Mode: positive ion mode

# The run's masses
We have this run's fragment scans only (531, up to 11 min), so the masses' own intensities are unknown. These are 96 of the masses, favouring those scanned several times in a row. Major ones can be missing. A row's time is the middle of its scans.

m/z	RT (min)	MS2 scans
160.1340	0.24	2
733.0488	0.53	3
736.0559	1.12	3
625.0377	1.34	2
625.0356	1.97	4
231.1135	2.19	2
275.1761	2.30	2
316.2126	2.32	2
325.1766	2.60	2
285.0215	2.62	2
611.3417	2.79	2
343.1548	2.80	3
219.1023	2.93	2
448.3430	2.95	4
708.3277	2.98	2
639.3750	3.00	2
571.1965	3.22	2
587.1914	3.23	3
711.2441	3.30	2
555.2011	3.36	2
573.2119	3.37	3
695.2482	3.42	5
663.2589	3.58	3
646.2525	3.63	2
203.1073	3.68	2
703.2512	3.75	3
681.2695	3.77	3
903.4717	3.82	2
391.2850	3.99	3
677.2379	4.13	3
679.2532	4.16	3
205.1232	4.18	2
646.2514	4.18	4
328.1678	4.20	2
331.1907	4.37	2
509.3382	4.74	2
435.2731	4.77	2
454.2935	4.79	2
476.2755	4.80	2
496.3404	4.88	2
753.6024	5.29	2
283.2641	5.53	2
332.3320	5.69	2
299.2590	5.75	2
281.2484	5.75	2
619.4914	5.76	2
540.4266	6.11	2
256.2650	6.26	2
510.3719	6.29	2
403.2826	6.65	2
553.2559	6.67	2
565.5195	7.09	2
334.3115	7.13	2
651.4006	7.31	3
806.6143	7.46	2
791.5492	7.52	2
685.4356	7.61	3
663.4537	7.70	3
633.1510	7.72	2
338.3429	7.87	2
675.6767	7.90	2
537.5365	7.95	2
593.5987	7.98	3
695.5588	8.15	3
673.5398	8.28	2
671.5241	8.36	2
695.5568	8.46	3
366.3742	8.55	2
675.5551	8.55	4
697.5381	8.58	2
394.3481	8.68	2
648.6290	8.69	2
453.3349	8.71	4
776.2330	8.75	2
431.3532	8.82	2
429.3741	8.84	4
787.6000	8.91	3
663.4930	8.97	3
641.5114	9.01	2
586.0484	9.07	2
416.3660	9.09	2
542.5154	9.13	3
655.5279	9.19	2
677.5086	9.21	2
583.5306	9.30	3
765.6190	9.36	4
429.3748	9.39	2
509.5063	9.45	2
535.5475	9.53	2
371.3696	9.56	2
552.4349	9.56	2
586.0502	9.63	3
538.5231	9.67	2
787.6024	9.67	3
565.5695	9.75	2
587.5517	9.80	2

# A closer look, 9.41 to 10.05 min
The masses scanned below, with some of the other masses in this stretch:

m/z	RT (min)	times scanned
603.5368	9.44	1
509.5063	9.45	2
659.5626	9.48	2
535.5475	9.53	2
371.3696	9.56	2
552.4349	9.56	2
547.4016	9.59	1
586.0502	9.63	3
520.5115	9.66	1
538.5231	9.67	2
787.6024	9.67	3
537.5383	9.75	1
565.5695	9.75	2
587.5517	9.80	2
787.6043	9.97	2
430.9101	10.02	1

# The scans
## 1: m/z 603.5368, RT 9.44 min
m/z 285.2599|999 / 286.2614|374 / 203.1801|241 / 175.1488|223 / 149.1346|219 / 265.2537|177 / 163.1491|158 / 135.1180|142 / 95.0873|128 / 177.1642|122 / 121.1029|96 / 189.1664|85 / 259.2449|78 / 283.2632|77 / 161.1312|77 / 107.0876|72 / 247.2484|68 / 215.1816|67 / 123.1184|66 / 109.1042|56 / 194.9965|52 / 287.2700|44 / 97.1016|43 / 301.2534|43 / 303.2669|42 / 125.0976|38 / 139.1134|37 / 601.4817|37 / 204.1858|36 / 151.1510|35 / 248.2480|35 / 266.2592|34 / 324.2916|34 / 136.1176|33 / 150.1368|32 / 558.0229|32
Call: Small ions: 163.1491 C12H19+, 135.1180 C10H15+, 123.1184 C9H15+.

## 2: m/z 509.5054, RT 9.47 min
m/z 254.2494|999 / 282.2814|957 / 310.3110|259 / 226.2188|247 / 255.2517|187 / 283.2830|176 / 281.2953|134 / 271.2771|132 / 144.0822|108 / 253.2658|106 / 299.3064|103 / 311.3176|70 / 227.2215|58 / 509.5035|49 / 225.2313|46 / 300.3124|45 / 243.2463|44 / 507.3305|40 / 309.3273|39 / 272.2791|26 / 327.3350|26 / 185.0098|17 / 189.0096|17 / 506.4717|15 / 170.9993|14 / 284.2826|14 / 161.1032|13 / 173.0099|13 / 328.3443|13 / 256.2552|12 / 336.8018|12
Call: Tentatively N-[2-(tetradecanoylamino)ethyl]hexadecanamide, CCCCCCCCCCCCCCCC(=O)NCCNC(=O)CCCCCCCCCCCCC or a related isomer (C32H64N2O2, [M+H]+). Confidence 0.50.
Peaks: 509.5035 = precursor; 310.3110 = C20H40NO+ loss of C12H25NO; 299.3064 = C18H39N2O+; 282.2814 = C18H36NO+; 281.2953 = C18H37N2+; 271.2771 = C16H35N2O+; 254.2494 = C16H32NO+; 253.2658 = C16H33N2+; 226.2188 = C14H28NO+

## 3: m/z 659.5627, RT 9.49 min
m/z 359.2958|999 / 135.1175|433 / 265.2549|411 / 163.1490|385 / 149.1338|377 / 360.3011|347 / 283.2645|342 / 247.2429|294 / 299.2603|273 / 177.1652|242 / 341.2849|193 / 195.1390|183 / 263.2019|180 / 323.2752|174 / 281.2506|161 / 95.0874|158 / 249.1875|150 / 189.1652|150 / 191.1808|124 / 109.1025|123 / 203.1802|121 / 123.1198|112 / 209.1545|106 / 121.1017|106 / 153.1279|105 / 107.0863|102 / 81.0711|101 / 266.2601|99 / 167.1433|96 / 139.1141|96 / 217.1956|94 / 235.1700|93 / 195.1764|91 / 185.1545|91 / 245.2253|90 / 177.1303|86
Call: Ion C42H75O5+, likely [M+H]+ of C42H74O5; structure open. Confidence 0.86. Likely class: Steroids and steroid derivatives.
Peaks: 359.2958 = C24H39O2+; 341.2849 = C24H37O+; 323.2752 = C24H35+; 299.2603 = C18H35O3+; 283.2645 = C18H35O2+; 265.2549 = C18H33O+; 263.2019 = C17H27O2+; 249.1875 = C16H25O2+; 247.2429 = C18H31+; 235.1700 = C15H23O2+; 217.1956 = C16H25+; 209.1545 = C13H21O2+; 203.1802 = C15H23+; 195.1764 = C13H23O+; 195.1390 = C12H19O2+; 191.1808 = C14H23+; 189.1652 = C14H21+; 185.1545 = C11H21O2+; 177.1652 = C13H21+; 167.1433 = C11H19O+; 163.1490 = C12H19+; 153.1279 = C10H17O+; 149.1338 = C11H17+; 135.1175 = C10H15+; 121.1017 = C9H13+; 109.1025 = C8H13+; 107.0863 = C8H11+; 81.0711 = C6H9+

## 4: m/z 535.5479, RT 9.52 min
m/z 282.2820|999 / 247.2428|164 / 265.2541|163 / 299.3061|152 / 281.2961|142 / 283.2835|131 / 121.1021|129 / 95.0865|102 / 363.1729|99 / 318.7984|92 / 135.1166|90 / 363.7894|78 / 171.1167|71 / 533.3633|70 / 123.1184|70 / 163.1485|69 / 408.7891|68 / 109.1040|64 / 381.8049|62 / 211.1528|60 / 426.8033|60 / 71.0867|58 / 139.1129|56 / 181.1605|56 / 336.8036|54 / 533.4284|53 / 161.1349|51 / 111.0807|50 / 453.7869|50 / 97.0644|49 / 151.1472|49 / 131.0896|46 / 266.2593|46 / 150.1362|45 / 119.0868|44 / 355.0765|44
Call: Small ions: 163.1485 C12H19+, 139.1129 C9H15O+, 121.1021 C9H13+, 95.0865 C7H11+, 71.0867 C5H11+.

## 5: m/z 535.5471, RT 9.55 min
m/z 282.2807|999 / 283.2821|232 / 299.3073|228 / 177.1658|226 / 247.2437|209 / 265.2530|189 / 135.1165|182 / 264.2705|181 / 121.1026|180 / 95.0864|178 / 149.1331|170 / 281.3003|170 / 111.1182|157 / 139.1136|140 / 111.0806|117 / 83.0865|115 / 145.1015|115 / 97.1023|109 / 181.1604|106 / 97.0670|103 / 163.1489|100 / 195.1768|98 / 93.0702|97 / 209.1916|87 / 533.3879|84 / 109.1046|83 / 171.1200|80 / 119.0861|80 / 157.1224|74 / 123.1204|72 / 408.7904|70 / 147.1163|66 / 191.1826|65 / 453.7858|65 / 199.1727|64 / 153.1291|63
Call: Small ions: 163.1489 C12H19+, 153.1291 C10H17O+, 149.1331 C11H17+, 145.1015 C11H13+, 121.1026 C9H13+, 119.0861 C9H11+, 111.1182 C8H15+, 97.1023 C7H13+, 95.0864 C7H11+, 93.0702 C7H9+, 83.0865 C6H11+.

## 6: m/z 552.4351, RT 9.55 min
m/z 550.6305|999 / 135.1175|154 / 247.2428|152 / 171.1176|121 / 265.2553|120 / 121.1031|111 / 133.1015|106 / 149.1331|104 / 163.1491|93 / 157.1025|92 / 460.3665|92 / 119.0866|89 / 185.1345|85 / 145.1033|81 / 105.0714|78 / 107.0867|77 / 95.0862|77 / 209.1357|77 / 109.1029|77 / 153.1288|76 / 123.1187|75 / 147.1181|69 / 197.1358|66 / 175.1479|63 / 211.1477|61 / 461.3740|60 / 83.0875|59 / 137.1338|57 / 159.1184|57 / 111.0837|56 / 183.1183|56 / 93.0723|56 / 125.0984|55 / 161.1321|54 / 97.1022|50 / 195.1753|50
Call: Small ions: 171.1176 C13H15+, 163.1491 C12H19+, 159.1184 C12H15+, 157.1025 C12H13+, 153.1288 C10H17O+, 149.1331 C11H17+, 147.1181 C11H15+, 137.1338 C10H17+, 135.1175 C10H15+, 133.1015 C10H13+, 119.0866 C9H11+, 107.0867 C8H11+, 97.1022 C7H13+, 95.0862 C7H11+.

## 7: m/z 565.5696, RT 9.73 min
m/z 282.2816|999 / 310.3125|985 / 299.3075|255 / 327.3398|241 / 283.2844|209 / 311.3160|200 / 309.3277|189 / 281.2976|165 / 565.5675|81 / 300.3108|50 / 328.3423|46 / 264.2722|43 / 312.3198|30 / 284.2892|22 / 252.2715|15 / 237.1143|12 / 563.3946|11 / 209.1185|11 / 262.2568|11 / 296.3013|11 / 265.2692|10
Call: [M+H]+ of C36H72N2O2; probably N-[2-(hexadecanoylamino)ethyl]octadecanamide, CCCCCCCCCCCCCCCCCC(=O)NCCNC(=O)CCCCCCCCCCCCCCC or a near isomer. Confidence 0.73.
Peaks: 565.5675 = precursor; 327.3398 = C20H43N2O+; 310.3125 = C20H40NO+; 309.3277 = C20H41N2+; 299.3075 = C18H39N2O+; 282.2816 = C18H36NO+; 281.2976 = C18H37N2+

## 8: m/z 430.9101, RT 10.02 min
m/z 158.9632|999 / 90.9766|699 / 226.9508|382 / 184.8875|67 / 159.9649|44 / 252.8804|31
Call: Likely salt cluster ion. Confidence 0.80.

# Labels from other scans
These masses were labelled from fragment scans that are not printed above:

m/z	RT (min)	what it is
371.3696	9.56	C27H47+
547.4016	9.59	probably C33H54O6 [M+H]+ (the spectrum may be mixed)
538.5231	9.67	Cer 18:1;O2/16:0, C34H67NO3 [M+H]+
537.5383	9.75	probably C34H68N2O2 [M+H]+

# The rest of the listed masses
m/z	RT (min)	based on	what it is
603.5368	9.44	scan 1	unassigned
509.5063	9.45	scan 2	tentatively N-[2-(tetradecanoylamino)ethyl]hexadecanamide or an isomer, C32H64N2O2 [M+H]+, usually a lab contaminant
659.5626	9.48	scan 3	probably C42H74O5 [M+H]+
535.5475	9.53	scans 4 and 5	unassigned
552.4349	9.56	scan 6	unassigned
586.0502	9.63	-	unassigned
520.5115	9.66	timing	probably [M+H-H2O]+ of the molecule that gives 538.5231 (Cer 18:1;O2/16:0)
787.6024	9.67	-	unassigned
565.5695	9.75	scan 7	likely N-[2-(hexadecanoylamino)ethyl]octadecanamide or an isomer, C36H72N2O2 [M+H]+, usually a lab contaminant
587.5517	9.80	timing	probably [M+Na]+ of the molecule that gives 565.5695 (likely N-[2-(hexadecanoylamino)ethyl]octadecanamide or an isomer), usually a lab contaminant
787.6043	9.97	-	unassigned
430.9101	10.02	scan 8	probably a salt cluster ion

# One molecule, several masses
- At 9.67 min, 2 masses probably come from one molecule, Cer 18:1;O2/16:0 (C34H67NO3): 538.5231 [M+H]+ and 520.5115 [M+H-H2O]+.
- At 9.75 min, 2 masses probably come from one molecule, likely N-[2-(hexadecanoylamino)ethyl]octadecanamide or an isomer (C36H72N2O2), usually a lab contaminant: 565.5695 [M+H]+ and 587.5517 [M+Na]+.